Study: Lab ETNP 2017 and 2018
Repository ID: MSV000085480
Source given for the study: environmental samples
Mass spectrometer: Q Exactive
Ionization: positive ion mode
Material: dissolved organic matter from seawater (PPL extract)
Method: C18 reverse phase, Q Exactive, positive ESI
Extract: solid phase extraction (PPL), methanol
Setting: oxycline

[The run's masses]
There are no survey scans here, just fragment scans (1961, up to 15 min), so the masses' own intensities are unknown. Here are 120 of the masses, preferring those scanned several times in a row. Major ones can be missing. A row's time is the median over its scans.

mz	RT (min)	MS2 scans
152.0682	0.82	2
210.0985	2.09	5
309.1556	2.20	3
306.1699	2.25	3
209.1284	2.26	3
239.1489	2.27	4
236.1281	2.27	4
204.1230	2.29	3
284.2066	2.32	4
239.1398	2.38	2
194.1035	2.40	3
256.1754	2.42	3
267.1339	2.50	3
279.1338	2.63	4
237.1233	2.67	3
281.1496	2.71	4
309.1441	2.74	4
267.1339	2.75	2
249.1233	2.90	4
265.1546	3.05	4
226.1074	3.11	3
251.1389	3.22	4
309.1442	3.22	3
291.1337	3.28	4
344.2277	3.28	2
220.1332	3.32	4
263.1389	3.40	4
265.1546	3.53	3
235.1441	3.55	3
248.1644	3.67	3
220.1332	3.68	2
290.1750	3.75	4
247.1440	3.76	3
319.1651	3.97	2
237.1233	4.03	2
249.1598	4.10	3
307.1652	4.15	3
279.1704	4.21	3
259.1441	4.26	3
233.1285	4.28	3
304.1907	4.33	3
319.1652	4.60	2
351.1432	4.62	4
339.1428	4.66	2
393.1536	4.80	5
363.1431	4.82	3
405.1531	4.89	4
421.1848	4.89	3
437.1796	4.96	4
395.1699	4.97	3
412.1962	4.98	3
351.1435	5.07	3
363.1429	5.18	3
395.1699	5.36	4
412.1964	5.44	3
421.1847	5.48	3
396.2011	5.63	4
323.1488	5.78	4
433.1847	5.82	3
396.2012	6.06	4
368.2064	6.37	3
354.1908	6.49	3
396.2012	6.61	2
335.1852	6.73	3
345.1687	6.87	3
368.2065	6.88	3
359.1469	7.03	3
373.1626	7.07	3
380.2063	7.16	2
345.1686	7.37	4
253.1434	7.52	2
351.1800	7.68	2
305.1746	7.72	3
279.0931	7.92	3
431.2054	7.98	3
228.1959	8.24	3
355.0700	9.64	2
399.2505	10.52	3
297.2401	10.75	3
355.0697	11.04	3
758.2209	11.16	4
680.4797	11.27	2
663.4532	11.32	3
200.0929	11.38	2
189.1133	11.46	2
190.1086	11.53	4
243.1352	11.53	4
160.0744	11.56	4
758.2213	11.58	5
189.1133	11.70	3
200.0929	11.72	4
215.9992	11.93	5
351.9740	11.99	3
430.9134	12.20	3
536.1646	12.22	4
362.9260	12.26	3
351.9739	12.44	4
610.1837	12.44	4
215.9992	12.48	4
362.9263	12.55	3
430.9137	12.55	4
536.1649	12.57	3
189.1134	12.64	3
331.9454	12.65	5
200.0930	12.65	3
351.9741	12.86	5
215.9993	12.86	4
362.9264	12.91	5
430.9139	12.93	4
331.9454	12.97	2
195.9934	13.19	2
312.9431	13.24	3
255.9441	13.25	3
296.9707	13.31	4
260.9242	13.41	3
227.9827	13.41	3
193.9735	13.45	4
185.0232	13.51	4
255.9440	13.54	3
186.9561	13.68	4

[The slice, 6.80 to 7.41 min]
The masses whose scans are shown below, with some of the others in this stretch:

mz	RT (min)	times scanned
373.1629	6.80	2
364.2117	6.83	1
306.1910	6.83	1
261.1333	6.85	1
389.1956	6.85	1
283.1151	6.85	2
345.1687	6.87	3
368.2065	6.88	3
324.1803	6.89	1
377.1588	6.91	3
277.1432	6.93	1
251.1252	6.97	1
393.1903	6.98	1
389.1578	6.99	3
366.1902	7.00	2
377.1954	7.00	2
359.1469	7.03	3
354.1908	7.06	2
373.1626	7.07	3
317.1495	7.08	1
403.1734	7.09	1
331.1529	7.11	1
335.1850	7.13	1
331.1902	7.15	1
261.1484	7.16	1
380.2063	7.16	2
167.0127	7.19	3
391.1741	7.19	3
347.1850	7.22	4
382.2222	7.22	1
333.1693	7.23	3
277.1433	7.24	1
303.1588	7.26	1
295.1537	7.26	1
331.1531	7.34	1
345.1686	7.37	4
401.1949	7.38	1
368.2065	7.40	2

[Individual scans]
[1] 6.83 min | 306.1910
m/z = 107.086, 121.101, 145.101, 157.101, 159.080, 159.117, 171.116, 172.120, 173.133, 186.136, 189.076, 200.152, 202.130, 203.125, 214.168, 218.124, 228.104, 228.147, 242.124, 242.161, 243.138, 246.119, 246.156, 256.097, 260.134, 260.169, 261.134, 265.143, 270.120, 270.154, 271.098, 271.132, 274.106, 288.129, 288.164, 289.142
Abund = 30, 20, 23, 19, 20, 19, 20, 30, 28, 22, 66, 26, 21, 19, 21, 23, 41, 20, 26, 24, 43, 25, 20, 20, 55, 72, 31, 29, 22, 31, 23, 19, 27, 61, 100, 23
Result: Tentative composition C14H28NO6+. A better scan would help confirm this.

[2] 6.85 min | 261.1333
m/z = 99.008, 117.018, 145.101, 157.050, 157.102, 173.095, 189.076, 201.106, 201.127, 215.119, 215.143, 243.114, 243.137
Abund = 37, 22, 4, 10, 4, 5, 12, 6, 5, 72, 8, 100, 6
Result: Ion formula C12H21O6+; adduct and structure open. A better scan would help confirm this. Some main peaks are unassigned, so the spectrum may be mixed.

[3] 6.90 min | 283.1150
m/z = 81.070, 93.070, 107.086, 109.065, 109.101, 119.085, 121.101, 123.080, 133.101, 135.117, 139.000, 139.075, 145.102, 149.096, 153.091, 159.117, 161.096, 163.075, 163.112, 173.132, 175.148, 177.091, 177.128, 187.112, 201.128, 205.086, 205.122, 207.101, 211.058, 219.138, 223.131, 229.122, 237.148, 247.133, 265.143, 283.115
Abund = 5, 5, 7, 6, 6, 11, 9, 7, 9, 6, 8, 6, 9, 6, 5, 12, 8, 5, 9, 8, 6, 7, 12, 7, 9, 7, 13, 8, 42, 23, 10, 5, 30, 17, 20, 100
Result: Reads as calcium adduct ion (CaC12H23N2OS+).

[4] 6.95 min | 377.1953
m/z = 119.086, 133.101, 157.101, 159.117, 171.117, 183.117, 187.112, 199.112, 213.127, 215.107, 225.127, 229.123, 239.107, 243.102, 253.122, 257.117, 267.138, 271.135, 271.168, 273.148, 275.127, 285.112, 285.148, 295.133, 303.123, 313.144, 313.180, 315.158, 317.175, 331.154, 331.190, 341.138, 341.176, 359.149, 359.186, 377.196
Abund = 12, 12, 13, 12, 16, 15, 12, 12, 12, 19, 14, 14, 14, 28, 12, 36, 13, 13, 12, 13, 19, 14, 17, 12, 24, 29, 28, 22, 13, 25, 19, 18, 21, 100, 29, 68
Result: Likely formula C21H28O6 ([M+H]+, ion C21H29O6+).
Annotated peaks:
m/z 119.086 C9H11+
m/z 133.101 C10H13+
m/z 157.101 C12H13+
m/z 159.117 C12H15+
m/z 171.117 C13H15+
m/z 183.117 C14H15+
m/z 187.112 C13H15O+
m/z 199.112 C14H15O+
m/z 213.127 C15H17O+
m/z 215.107 C14H15O2+
m/z 225.127 C16H17O+
m/z 229.123 C15H17O2+
m/z 243.102 C15H15O3+
m/z 257.117 C16H17O3+
m/z 267.138 C18H19O2+
m/z 273.148 C17H21O3+
m/z 275.127 C16H19O4+
m/z 285.148 C18H21O3+ loss of C3H8O3
m/z 295.133 C19H19O3+
m/z 303.123 C17H19O5+ loss of C4H10O
m/z 313.144 C19H21O4+
m/z 313.180 C20H25O3+ loss of CH2O2 + H2O
m/z 315.158 C19H23O4+ loss of C2H6O2
m/z 317.175 C19H25O4+ loss of C2H4O2
m/z 331.154 C19H23O5+ loss of C2H6O
m/z 331.190 C20H27O4+ loss of CH2O2
m/z 341.176 C21H25O4+ loss of 2 H2O
m/z 359.186 C21H27O5+ loss of H2O
m/z 377.196 C21H29O6+ precursor

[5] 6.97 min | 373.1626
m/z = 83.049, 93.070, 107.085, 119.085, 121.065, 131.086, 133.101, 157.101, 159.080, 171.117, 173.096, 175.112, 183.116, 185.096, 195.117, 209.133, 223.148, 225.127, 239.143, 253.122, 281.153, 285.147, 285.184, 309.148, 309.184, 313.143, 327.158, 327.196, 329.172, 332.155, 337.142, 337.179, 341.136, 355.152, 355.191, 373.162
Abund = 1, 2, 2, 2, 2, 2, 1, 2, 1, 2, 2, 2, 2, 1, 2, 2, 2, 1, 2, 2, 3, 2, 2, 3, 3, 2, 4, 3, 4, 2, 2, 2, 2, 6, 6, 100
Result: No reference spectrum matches. Formula: undetermined. Mass differences fit H2O to 355.152, CO2 to 329.172, CH2O2 to 327.158, CH2O2 + H2O to 309.148. Small ions: 171.117 C13H15+, 157.101 C12H13+, 133.101 C10H13+, 131.086 C10H11+, 121.065 C8H9O+, 119.085 C9H11+, 107.085 C8H11+, 93.070 C7H9+, 83.049 C5H7O+.

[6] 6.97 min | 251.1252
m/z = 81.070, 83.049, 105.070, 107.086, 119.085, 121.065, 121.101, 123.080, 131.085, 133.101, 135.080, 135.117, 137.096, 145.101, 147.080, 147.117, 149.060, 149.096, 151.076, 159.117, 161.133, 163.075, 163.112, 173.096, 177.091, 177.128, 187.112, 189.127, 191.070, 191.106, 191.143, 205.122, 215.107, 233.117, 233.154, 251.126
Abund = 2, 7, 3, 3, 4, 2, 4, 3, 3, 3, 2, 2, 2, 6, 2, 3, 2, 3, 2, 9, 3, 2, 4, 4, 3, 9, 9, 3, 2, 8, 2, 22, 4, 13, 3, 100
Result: Likely formula C12H20O4 ([M+Na]+, ion C12H20NaO4+).
Annotated peaks:
m/z 81.070 C6H9+
m/z 83.049 C5H7O+
m/z 105.070 C8H9+
m/z 107.086 C8H11+
m/z 119.085 C9H11+
m/z 121.065 C8H9O+
m/z 121.101 C9H13+
m/z 123.080 C8H11O+
m/z 131.085 C10H11+
m/z 133.101 C10H13+
m/z 135.080 C9H11O+
m/z 135.117 C10H15+
m/z 137.096 C9H13O+
m/z 145.101 C11H13+
m/z 147.080 C10H11O+
m/z 147.117 C11H15+
m/z 149.060 C9H9O2+
m/z 149.096 C10H13O+
m/z 151.076 C9H11O2+
m/z 159.117 C12H15+
m/z 163.075 C10H11O2+
m/z 163.112 C11H15O+
m/z 173.096 C12H13O+
m/z 177.091 C11H13O2+
m/z 177.128 C12H17O+
m/z 191.106 C12H15O2+
m/z 251.126 C12H20NaO4+ precursor

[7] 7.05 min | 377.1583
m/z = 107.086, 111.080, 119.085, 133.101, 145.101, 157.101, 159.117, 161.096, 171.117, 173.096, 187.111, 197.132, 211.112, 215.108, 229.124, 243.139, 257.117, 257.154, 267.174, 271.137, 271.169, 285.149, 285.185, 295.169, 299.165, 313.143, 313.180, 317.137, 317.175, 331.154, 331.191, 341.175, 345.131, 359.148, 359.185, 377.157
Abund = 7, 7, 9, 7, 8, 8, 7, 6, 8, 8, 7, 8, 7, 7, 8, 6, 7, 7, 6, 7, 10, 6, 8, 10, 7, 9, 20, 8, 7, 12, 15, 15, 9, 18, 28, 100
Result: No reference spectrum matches. Formula: undetermined. Mass differences fit H2O to 359.148, CH2O2 to 331.154, C2H4O2 to 317.137, CH2O2 + H2O to 313.143. Small ions: 171.117 C13H15+, 159.117 C12H15+, 157.101 C12H13+, 145.101 C11H13+, 133.101 C10H13+, 119.085 C9H11+, 111.080 C7H11O+, 107.086 C8H11+.

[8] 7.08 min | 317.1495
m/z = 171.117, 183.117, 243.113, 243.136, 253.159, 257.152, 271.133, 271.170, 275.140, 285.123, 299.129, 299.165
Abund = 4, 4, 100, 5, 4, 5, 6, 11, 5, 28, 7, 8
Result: Likely formula C17H20N2O4 ([M+H]+, ion C17H21N2O4+).
Annotated peaks:
m/z 171.117 C13H15+
m/z 183.117 C14H15+
m/z 243.113 C14H15N2O2+ loss of C3H6O2
m/z 275.140 C15H19N2O3+ loss of C2H2O
m/z 285.123 C16H17N2O3+ loss of CH4O

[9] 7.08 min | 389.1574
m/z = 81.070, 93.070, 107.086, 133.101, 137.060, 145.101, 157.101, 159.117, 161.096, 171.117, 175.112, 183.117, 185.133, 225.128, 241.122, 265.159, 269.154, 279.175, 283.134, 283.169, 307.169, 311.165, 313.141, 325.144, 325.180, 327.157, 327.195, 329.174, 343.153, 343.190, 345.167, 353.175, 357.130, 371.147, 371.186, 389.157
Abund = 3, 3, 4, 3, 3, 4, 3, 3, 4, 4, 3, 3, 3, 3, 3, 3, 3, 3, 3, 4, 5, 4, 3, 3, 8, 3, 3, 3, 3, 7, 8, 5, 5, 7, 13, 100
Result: Tentative composition C19H26NaO7+.
Annotated peaks:
m/z 81.070 C6H9+
m/z 93.070 C7H9+
m/z 107.086 C8H11+
m/z 133.101 C10H13+
m/z 137.060 C8H9O2+
m/z 145.101 C11H13+
m/z 157.101 C12H13+
m/z 159.117 C12H15+
m/z 161.096 C11H13O+
m/z 171.117 C13H15+
m/z 175.112 C12H15O+
m/z 183.117 C14H15+
m/z 185.133 C14H17+
m/z 225.128 C16H17O+
m/z 241.122 C16H17O2+
m/z 269.154 C18H21O2+
m/z 283.134 C18H19O3+
m/z 313.141 C17H22NaO4+ loss of C2H4O3
m/z 327.157 C18H24NaO4+ loss of CH2O3
m/z 345.167 C18H26NaO5+ loss of CO2
m/z 371.147 C19H24NaO6+ loss of H2O
m/z 389.157 C19H26NaO7+ precursor

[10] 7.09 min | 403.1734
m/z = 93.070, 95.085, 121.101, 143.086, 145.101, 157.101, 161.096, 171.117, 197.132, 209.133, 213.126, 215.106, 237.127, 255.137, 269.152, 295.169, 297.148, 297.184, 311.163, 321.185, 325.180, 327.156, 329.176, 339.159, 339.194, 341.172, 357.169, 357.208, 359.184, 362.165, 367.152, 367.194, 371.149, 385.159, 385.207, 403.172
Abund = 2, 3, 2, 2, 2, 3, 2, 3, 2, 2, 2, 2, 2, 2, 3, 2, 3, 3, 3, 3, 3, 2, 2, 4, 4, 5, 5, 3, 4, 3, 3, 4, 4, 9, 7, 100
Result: Reads as calcium adduct ion (CaC17H33NO5S+).

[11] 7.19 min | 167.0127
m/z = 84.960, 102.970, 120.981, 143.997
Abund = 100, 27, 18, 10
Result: Likely inorganic or metal-containing ion.

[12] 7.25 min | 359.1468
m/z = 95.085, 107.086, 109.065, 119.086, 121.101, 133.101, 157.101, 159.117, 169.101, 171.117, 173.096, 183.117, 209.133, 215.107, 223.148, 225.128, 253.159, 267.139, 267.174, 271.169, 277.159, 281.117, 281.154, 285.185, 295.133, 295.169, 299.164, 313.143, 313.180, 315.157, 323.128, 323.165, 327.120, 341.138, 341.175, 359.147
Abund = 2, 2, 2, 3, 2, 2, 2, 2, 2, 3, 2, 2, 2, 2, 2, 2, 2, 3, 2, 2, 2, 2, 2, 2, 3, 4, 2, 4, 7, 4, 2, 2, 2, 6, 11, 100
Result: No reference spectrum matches. Formula: undetermined. Mass differences fit H2O to 341.138, CH4O to 327.120, CO2 to 315.157. Small ions: 171.117 C13H15+, 169.101 C13H13+, 159.117 C12H15+, 157.101 C12H13+, 133.101 C10H13+, 121.101 C9H13+, 119.086 C9H11+, 109.065 C7H9O+, 107.086 C8H11+, 95.085 C7H11+.

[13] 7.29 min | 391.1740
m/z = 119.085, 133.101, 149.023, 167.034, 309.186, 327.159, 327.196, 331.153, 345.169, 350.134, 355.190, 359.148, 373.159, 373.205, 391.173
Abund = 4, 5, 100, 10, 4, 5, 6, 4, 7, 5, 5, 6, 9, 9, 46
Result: Likely formula C21H26O7 ([M+H]+, ion C21H27O7+).
Annotated peaks:
m/z 119.085 C9H11+
m/z 133.101 C10H13+
m/z 149.023 C8H5O3+
m/z 167.034 C8H7O4+
m/z 327.159 C20H23O4+ loss of CH2O2 + H2O
m/z 331.153 C19H23O5+ loss of C2H4O2
m/z 345.169 C20H25O5+ loss of CH2O2
m/z 359.148 C20H23O6+ loss of CH4O
m/z 391.173 C21H27O7+ precursor

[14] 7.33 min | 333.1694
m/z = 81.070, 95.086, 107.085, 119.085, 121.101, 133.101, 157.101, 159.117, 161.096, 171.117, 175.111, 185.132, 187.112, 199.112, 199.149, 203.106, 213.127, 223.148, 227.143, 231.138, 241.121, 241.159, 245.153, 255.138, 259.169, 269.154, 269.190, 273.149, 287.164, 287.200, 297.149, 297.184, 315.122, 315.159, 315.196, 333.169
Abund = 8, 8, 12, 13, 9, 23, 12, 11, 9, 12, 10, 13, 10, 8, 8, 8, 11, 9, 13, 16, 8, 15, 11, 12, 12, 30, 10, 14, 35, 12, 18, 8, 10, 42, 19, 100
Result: Ion formula C19H25O5+; adduct and structure open.
Annotated peaks:
m/z 81.070 C6H9+
m/z 95.086 C7H11+
m/z 107.085 C8H11+
m/z 119.085 C9H11+
m/z 121.101 C9H13+
m/z 133.101 C10H13+
m/z 157.101 C12H13+
m/z 159.117 C12H15+
m/z 161.096 C11H13O+
m/z 171.117 C13H15+
m/z 175.111 C12H15O+
m/z 185.132 C14H17+
m/z 187.112 C13H15O+
m/z 199.112 C14H15O+
m/z 199.149 C15H19+
m/z 203.106 C13H15O2+
m/z 213.127 C15H17O+
m/z 223.148 C17H19+
m/z 227.143 C16H19O+
m/z 231.138 C15H19O2+
m/z 241.121 C16H17O2+ loss of C3H8O3
m/z 241.159 C17H21O+ loss of C2H4O4
m/z 245.153 C16H21O2+ loss of C3H4O3
m/z 255.138 C17H19O2+ loss of C2H6O3
m/z 259.169 C17H23O2+ loss of C2H2O3
m/z 269.154 C18H21O2+ loss of CH2O2 + H2O
m/z 273.149 C17H21O3+ loss of C2H4O2
m/z 287.164 C18H23O3+ loss of CH2O2
m/z 297.149 C19H21O3+ loss of 2 H2O
m/z 315.159 C19H23O4+ loss of H2O
m/z 333.169 C19H25O5+ precursor

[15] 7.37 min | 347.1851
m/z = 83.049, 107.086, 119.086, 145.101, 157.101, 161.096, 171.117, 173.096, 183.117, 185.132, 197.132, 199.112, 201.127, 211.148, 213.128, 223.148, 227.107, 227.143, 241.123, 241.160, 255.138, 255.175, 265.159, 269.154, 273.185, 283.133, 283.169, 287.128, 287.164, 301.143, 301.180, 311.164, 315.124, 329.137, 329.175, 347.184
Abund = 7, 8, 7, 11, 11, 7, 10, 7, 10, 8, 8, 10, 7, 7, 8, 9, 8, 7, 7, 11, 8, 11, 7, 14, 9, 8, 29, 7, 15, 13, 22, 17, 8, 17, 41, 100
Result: Ion formula C20H27O5+; adduct and structure open.
Annotated peaks:
m/z 83.049 C5H7O+
m/z 107.086 C8H11+
m/z 119.086 C9H11+
m/z 145.101 C11H13+
m/z 157.101 C12H13+
m/z 161.096 C11H13O+
m/z 171.117 C13H15+
m/z 173.096 C12H13O+
m/z 183.117 C14H15+
m/z 185.132 C14H17+
m/z 197.132 C15H17+
m/z 199.112 C14H15O+
m/z 201.127 C14H17O+
m/z 211.148 C16H19+
m/z 213.128 C15H17O+
m/z 223.148 C17H19+
m/z 227.107 C15H15O2+
m/z 227.143 C16H19O+
m/z 241.123 C16H17O2+
m/z 241.160 C17H21O+
m/z 255.138 C17H19O2+ loss of C3H8O3
m/z 255.175 C18H23O+ loss of C2H4O4
m/z 265.159 C19H21O+
m/z 269.154 C18H21O2+ loss of C2H6O3
m/z 273.185 C18H25O2+ loss of C2H2O3
m/z 283.133 C18H19O3+
m/z 283.169 C19H23O2+ loss of CH2O2 + H2O
m/z 287.128 C17H19O4+ loss of C3H8O
m/z 287.164 C18H23O3+ loss of C2H4O2
m/z 301.143 C18H21O4+ loss of C2H6O
m/z 301.180 C19H25O3+ loss of CH2O2
m/z 311.164 C20H23O3+ loss of 2 H2O
m/z 329.175 C20H25O4+ loss of H2O
m/z 347.184 C20H27O5+ precursor

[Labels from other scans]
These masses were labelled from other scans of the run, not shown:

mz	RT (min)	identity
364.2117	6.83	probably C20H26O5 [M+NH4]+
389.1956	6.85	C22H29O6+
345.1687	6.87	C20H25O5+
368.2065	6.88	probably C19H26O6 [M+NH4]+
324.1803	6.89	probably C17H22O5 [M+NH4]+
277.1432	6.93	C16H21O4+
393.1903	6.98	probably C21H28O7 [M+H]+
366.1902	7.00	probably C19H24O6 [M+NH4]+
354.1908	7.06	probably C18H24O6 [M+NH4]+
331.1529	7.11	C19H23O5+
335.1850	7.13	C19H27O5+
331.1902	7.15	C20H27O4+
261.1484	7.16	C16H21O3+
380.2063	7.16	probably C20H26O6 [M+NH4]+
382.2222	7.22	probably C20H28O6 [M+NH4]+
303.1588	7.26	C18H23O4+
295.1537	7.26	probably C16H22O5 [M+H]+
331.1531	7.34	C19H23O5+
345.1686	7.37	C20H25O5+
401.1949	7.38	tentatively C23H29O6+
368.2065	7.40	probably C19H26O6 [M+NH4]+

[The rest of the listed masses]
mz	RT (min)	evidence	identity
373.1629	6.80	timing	probably [M+Na]+ of the molecule that gives 368.2065 (C19H26O6)
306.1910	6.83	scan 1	tentatively C14H28NO6+
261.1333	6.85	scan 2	probably C12H21O6+ (the spectrum may be mixed)
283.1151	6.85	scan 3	probably a calcium adduct ion
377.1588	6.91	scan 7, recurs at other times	not assigned (perhaps background, or a peak's tail)
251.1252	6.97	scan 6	probably C12H20O4 [M+Na]+
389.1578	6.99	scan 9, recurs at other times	tentatively C19H26NaO7+ (perhaps background, or a peak's tail)
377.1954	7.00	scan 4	probably C21H28O6 [M+H]+
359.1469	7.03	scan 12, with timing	probably [M+Na]+ of the molecule that gives 354.1908 (C18H24O6)
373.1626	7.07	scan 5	not assigned
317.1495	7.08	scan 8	probably C17H20N2O4 [M+H]+
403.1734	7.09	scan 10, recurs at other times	probably a calcium adduct ion (perhaps background, or a peak's tail)
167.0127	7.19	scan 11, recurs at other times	probably an inorganic or metal-containing ion (perhaps background, or a peak's tail)
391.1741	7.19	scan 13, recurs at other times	probably C21H26O7 [M+H]+ (perhaps background, or a peak's tail)
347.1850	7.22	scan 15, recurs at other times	C20H27O5+ (perhaps background, or a peak's tail)
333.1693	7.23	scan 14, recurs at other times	C19H25O5+ (perhaps background, or a peak's tail)
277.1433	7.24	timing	probably [M+H-H2O]+ of the molecule that gives 295.1537 (C16H22O5)

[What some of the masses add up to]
- At 6.88 min, 2 masses probably come from one molecule, C19H26O6: 368.2065 [M+NH4]+ and 373.1629 [M+Na]+.
- At 7.06 min, 2 masses probably come from one molecule, C18H24O6: 354.1908 [M+NH4]+ and 359.1469 [M+Na]+.
- At 7.26 min, 2 masses probably come from one molecule, C16H22O5: 295.1537 [M+H]+ and 277.1433 [M+H-H2O]+.